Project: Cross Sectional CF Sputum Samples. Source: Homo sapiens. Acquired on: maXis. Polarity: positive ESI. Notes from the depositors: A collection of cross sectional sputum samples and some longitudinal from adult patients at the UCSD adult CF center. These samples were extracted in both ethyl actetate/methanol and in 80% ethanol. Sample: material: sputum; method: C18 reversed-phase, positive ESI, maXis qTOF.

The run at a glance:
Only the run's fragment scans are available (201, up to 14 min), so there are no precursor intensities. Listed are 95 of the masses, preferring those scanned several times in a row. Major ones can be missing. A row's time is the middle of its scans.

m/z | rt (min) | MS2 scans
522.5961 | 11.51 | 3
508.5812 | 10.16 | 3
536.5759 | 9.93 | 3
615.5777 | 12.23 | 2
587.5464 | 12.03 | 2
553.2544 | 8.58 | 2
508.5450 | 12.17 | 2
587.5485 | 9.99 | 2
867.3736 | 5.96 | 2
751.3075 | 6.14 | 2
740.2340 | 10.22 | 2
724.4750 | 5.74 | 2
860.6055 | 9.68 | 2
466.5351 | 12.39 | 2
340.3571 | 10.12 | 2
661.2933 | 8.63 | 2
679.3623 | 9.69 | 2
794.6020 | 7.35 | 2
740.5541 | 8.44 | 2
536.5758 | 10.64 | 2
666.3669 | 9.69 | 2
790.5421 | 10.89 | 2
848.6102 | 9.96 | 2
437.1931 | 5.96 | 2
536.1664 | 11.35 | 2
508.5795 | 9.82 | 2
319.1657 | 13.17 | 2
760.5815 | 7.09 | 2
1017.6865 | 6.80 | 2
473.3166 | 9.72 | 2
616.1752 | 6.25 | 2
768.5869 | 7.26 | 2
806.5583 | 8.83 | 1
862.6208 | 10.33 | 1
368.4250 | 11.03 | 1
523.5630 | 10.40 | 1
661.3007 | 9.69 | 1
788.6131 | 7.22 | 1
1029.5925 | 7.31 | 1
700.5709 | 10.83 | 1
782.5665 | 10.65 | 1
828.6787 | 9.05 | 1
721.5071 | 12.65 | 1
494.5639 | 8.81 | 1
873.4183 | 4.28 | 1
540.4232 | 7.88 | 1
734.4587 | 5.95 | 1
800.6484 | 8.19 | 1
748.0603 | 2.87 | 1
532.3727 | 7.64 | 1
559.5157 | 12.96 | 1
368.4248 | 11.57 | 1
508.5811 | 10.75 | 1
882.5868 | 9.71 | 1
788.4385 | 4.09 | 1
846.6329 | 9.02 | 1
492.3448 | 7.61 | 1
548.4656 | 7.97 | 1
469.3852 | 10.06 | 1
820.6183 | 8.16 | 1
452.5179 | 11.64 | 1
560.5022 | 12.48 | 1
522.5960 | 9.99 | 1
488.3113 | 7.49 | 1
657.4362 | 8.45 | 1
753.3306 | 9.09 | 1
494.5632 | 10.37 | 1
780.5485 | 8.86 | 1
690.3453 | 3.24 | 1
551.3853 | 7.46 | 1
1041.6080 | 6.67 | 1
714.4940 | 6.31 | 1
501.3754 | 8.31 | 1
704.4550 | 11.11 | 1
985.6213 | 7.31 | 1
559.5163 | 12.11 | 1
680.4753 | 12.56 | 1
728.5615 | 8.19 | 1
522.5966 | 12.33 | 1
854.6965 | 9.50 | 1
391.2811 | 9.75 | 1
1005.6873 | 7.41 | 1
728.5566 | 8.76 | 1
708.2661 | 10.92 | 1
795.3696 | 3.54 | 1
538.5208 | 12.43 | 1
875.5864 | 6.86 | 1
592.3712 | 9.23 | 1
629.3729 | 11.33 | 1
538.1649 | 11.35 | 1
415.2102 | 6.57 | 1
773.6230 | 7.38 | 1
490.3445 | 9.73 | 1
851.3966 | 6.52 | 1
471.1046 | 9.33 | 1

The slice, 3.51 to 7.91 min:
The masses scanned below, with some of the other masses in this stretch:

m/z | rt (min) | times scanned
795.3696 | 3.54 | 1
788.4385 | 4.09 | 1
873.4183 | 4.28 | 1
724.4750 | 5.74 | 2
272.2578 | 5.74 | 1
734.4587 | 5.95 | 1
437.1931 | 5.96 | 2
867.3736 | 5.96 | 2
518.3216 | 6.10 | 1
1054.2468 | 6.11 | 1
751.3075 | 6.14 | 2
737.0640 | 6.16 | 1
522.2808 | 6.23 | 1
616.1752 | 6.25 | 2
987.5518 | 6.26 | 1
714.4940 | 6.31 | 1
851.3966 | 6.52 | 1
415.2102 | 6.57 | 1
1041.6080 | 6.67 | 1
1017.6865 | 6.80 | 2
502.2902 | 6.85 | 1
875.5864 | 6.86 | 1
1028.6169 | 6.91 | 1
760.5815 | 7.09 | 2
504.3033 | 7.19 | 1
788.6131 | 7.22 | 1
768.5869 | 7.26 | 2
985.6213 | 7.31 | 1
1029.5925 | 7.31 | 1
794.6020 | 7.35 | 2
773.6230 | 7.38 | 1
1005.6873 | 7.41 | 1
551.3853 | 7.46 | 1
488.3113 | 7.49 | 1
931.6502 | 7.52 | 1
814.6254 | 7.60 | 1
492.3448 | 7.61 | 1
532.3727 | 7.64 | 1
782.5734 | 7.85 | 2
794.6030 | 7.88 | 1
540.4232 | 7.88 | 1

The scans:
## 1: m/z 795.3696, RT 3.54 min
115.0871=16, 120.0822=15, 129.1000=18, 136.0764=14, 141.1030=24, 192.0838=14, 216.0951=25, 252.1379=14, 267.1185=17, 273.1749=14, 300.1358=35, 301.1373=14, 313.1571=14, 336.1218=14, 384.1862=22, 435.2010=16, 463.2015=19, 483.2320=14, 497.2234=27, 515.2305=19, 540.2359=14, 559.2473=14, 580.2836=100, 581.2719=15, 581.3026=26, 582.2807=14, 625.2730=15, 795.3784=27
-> Small ions: 141.1030 C7H13N2O+, 136.0764 C8H10NO+, 115.0871 C5H11N2O+. No confident formula. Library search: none.

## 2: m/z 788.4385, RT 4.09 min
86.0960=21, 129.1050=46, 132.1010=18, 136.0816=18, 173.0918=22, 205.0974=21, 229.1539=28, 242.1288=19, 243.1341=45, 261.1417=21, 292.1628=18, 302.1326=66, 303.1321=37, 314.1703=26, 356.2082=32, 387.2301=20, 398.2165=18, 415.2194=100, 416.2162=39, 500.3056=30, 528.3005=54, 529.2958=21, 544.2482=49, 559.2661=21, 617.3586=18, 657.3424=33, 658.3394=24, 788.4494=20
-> Ion C35H62N7O13+, likely [M+H]+ of C35H61N7O13; structure open. This scan alone may not settle the call.
Peak formulas, by exact mass: 657.3424 = C29H49N6O11+; 242.1288 = C14H16N3O+; 229.1539 = C11H21N2O3+; 205.0974 = C11H13N2O2+; 173.0918 = C7H13N2O3+; 132.1010 = C6H14NO2+; 86.0960 = C5H12N+

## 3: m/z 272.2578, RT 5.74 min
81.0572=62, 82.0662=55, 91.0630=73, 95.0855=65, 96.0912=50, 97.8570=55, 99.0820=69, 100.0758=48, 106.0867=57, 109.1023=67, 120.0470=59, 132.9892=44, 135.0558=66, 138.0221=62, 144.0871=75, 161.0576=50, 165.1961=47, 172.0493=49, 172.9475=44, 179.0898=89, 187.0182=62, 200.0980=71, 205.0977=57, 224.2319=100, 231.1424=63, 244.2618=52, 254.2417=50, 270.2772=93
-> Tentative composition C16H34NO2+. Some main peaks are unassigned, so the spectrum may be mixed.

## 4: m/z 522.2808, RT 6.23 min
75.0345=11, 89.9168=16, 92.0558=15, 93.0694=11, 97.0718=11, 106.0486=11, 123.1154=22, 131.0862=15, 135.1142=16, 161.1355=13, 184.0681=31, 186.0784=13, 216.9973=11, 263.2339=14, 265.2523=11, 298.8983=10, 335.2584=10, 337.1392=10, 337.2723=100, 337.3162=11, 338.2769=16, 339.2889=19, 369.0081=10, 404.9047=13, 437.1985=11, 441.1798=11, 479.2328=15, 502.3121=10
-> Tentative composition C24H45NO9P+. This scan alone may not settle the call.

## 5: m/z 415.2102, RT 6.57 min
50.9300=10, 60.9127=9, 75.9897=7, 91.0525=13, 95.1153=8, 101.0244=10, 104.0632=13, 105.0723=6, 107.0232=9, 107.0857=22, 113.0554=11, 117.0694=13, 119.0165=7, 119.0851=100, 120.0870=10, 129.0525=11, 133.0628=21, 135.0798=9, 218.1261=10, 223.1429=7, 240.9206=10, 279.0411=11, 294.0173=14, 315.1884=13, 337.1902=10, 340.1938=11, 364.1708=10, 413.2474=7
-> [M+Na]+ of C22H32O6; a weak lead is CC(=O)OCC(=CC(=O)O)CCC1C(C=O)=CC(O)C2C(C)(C)CCCC12C or something close to it. This scan alone may not settle the call.
Peak formulas, by exact mass: 135.0798 = C9H11O+; 133.0628 = C7H10NaO+; 129.0525 = C4H10NaO3+; 119.0851 = C9H11+; 117.0694 = C9H9+; 107.0857 = C8H11+
Structure candidates for C22H32O6 [M+Na]+, most likely first: CC(=O)OCC(=CC(=O)O)CCC1C(C=O)=CC(O)C2C(C)(C)CCCC12C (0.35); none of these (0.65)

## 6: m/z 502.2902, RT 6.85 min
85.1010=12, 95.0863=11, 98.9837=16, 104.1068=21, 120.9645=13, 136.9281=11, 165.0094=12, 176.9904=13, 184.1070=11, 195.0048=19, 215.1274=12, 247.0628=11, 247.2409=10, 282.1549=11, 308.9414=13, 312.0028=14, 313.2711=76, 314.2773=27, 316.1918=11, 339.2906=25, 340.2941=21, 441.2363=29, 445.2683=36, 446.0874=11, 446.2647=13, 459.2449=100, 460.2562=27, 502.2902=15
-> Likely the lipid LPE 18:1 (C23H46NO7P, [M+Na]+).
Peak formulas, by exact mass: 502.2902 = C23H46NNaO7P+ precursor; 459.2449 = C21H41NaO7P+ (loss of C2H5N); 441.2363 = C21H39NaO6P+ (loss of C2H7NO); 339.2906 = C21H39O3+; 215.1274 = C11H19O4+; 104.1068 = C5H14NO+; 95.0863 = C7H11+; 85.1010 = C6H13+

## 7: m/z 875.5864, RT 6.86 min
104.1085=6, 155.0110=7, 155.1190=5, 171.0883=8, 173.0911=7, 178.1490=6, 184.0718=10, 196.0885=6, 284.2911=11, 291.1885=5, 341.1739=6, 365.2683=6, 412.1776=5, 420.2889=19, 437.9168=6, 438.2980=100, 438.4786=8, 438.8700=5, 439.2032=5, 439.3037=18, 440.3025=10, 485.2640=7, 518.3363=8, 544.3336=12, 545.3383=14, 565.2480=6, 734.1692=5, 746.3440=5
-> Tentative composition C42H89N2O12P2+. Another ion of the same compound would help confirm this.
Peak formulas, by exact mass: 545.3383 = C25H55O8P2+; 518.3363 = C23H54NO7P2+; 485.2640 = C20H42N2O9P+; 365.2683 = C22H37O4+; 173.0911 = C7H13N2O3+; 171.0883 = C4H16N2O3P+; 155.1190 = C8H15N2O+; 155.0110 = C3H8O5P+

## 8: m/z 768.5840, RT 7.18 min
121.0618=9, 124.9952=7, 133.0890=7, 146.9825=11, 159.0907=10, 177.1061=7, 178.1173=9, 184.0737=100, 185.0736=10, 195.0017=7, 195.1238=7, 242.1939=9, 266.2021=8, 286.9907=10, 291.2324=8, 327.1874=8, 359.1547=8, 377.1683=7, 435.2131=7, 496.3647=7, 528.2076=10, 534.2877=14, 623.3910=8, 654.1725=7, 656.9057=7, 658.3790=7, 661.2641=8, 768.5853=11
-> Likely the lipid PC O-36:4 (C44H82NO7P, [M+H]+). This scan alone may not settle the call.
Peak formulas, by exact mass: 768.5853 = C44H83NO7P+ precursor; 291.2324 = C19H31O2+

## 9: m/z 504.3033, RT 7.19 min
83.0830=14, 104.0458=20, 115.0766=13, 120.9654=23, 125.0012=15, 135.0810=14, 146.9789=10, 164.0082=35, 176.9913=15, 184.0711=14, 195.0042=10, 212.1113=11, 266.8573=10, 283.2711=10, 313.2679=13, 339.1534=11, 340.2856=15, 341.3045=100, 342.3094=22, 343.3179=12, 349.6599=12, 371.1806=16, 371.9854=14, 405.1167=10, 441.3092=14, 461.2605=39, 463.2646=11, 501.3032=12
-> A weak lead: LPE 18:0, C23H48NO7P, [M+Na]+. This scan alone may not settle the call.
Peak formulas, by exact mass: 461.2605 = C21H43NaO7P+ (loss of C2H5N); 341.3045 = C21H41O3+; 340.2856 = C20H38NO3+; 339.1534 = C12H29NaO7P+; 176.9913 = C3H7NaO5P+; 164.0082 = C2H8NNaO4P+; 135.0810 = C9H11O+

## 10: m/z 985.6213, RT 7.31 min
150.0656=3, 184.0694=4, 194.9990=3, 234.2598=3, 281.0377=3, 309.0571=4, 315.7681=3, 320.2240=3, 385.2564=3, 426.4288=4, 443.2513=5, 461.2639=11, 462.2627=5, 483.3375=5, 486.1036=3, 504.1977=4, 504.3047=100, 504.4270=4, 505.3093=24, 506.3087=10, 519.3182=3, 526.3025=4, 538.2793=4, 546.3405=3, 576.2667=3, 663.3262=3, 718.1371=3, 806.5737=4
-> A weak lead: LPE 18:0, C23H48NO7P, [2M+Na]+. Another ion of the same compound would help confirm this.

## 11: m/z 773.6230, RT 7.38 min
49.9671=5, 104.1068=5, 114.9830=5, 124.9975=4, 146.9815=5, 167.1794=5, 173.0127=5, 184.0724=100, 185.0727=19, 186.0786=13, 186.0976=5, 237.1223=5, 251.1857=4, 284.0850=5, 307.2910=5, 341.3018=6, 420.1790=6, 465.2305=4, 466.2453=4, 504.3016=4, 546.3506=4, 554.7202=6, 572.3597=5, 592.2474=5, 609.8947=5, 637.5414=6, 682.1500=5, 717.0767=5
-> A weak lead: PC O-36:2, C44H86NO7P, [M+H]+. The selected precursor is its M+1 isotope peak.

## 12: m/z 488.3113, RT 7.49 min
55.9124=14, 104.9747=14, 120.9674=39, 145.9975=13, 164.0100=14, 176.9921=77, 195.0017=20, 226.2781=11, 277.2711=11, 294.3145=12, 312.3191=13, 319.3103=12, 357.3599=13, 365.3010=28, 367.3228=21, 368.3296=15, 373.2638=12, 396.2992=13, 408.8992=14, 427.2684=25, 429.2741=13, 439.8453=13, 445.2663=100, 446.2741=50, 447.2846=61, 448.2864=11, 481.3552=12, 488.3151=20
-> A weak lead: LPE O-18:1, C23H48NO6P, [M+Na]+.
Peak formulas, by exact mass: 488.3151 = C23H48NNaO6P+ precursor; 445.2663 = C21H43NaO6P+ (loss of C2H5N); 365.3010 = C21H42NaO3+; 294.3145 = C20H40N+; 195.0017 = C3H9NaO6P+; 176.9921 = C3H7NaO5P+; 145.9975 = C2H6NNaO3P+; 120.9674 = C2H2O4P+; 104.9747 = C2H2O3P+

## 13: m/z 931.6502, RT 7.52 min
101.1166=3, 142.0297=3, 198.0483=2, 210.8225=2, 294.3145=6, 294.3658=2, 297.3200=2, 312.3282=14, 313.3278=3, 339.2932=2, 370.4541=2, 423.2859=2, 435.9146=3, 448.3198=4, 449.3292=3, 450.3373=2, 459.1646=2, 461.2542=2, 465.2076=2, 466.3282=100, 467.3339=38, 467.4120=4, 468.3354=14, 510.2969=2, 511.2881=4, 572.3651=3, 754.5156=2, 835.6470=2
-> Comes out with scan 12, and together they fit one molecule, C23H48NO6P, as [M+Na]+ there and [2M+H]+ here. So this ion is probably C46H97N2O12P2+.
Peak formulas, by exact mass: 294.3145 = C20H40N+

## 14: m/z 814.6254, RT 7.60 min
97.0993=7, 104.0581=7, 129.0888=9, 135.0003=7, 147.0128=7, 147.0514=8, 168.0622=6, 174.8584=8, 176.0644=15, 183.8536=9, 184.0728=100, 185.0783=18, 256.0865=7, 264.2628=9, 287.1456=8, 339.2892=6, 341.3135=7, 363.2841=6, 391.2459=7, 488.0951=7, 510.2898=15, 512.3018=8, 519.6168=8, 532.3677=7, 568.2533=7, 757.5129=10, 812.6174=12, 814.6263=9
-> A weak lead: PC 38:2, C46H88NO8P, [M+H]+. This scan alone may not settle the call.
Peak formulas, by exact mass: 814.6263 = C46H89NO8P+ precursor; 391.2459 = C23H35O5+; 339.2892 = C21H39O3+

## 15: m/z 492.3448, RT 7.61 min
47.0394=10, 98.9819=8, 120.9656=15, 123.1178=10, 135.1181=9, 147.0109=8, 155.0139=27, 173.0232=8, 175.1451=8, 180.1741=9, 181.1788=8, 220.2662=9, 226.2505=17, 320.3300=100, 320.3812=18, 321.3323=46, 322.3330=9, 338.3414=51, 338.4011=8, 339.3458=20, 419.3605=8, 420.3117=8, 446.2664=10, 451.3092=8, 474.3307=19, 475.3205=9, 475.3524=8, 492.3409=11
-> Tentative composition C25H51NO6P+.
Peak formulas, by exact mass: 492.3409 = C25H51NO6P+ precursor; 475.3205 = C25H48O6P+ (loss of NH3); 474.3307 = C25H49NO5P+ (loss of H2O); 338.3414 = C22H44NO+; 320.3300 = C22H42N+; 180.1741 = C12H22N+; 123.1178 = C9H15+
Structure candidates for C25H52NO7P [M+H-H2O]+, most likely first: N-eicosanoyl-glycero-3-phosphoethanolamine, CCCCCCCCCCCCCCCCCCCC(=O)NCCOP(=O)(O)OCC(O)CO (0.10); none of these (0.90)

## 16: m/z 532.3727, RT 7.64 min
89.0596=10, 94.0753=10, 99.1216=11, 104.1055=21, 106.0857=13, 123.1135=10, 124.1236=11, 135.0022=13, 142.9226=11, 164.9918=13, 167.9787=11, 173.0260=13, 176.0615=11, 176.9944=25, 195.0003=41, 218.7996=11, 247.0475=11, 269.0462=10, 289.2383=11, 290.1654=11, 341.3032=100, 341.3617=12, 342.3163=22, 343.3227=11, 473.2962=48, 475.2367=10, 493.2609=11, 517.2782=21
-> The ion is C26H56NNaO6P+. This scan alone may not settle the call.

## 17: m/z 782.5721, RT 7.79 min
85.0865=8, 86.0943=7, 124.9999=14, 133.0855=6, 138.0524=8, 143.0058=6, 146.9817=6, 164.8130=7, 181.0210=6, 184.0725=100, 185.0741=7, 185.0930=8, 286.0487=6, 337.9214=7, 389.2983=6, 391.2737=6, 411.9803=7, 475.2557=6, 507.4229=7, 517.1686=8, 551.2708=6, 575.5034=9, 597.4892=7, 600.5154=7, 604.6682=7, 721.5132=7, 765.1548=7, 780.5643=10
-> Tentative composition C44H81NO8P+. Likely class: Glycerophospholipids.
Peak formulas, by exact mass: 721.5132 = C42H74O7P+ (loss of C2H7NO); 575.5034 = C37H67O4+; 185.0930 = C6H18O4P+; 124.9999 = C2H6O4P+

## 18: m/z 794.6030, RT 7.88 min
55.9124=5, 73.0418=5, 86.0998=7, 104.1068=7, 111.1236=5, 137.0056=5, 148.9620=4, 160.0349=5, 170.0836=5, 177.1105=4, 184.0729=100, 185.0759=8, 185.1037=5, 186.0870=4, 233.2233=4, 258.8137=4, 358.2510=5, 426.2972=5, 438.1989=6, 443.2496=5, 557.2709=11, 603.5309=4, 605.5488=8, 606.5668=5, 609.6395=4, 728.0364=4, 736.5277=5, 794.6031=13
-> Likely the lipid PC O-38:5 (C46H84NO7P, [M+H]+).
Peak formulas, by exact mass: 794.6031 = C46H85NO7P+ precursor; 736.5277 = C42H75NO7P+ (loss of C4H10); 605.5488 = C39H73O4+; 603.5309 = C39H71O4+; 104.1068 = C5H14NO+

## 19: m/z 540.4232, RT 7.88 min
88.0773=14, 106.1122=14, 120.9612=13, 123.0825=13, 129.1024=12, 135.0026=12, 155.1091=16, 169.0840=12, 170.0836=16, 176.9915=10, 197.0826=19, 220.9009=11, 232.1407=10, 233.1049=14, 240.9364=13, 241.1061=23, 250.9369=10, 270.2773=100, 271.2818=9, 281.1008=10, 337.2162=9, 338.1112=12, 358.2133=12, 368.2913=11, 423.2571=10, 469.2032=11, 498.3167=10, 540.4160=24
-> Tentative composition C31H58NO6+. This scan alone may not settle the call.

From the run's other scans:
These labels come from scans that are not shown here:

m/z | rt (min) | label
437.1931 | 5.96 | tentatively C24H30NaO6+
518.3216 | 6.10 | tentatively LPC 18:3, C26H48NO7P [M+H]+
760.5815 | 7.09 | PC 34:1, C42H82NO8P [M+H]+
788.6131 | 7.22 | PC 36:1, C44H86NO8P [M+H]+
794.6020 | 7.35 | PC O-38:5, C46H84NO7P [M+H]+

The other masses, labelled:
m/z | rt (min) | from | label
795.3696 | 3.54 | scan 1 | not assigned
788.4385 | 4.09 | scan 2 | probably C35H61N7O13 [M+H]+
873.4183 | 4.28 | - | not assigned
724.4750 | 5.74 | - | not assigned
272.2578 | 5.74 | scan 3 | tentatively C16H34NO2+ (the spectrum may be mixed)
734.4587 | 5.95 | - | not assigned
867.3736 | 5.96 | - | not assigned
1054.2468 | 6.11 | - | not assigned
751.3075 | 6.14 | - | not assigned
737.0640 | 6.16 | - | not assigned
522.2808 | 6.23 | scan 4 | tentatively C24H45NO9P+
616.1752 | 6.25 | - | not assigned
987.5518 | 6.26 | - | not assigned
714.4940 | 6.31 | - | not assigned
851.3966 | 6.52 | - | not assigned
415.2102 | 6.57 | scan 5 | tentatively CC(=O)OCC(=CC(=O)O)CCC1C(C=O)=CC(O)C2C(C)(C)CCCC12C or an isomer, C22H32O6 [M+Na]+
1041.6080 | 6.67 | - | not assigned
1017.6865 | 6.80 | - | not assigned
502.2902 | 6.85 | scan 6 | likely LPE 18:1, C23H46NO7P [M+Na]+
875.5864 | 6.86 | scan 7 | tentatively C42H89N2O12P2+
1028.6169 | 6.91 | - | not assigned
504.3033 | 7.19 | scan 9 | tentatively LPE 18:0, C23H48NO7P [M+Na]+
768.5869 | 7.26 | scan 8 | likely PC O-36:4, C44H82NO7P [M+H]+
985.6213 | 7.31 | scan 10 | tentatively LPE 18:0, C23H48NO7P [2M+Na]+
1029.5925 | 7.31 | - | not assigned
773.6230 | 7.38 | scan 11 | perhaps an isotope peak of C44H87NO7P+
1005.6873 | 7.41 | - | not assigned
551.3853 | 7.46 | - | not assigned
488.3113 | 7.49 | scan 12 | tentatively LPE O-18:1, C23H48NO6P [M+Na]+
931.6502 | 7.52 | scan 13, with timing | probably [2M+H]+ of the molecule that gives 488.3113 (tentatively LPE O-18:1)
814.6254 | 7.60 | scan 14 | tentatively PC 38:2, C46H88NO8P [M+H]+
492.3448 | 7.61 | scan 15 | tentatively C25H51NO6P+
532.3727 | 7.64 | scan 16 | probably C26H56NNaO6P+
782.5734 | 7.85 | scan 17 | tentatively C44H81NO8P+
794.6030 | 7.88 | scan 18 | likely PC O-38:5, C46H84NO7P [M+H]+
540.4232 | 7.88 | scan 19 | tentatively C31H58NO6+

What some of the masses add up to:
- At 7.49 min, 2 masses probably come from one molecule, tentatively LPE O-18:1 (C23H48NO6P): 488.3113 [M+Na]+ and 931.6502 [2M+H]+.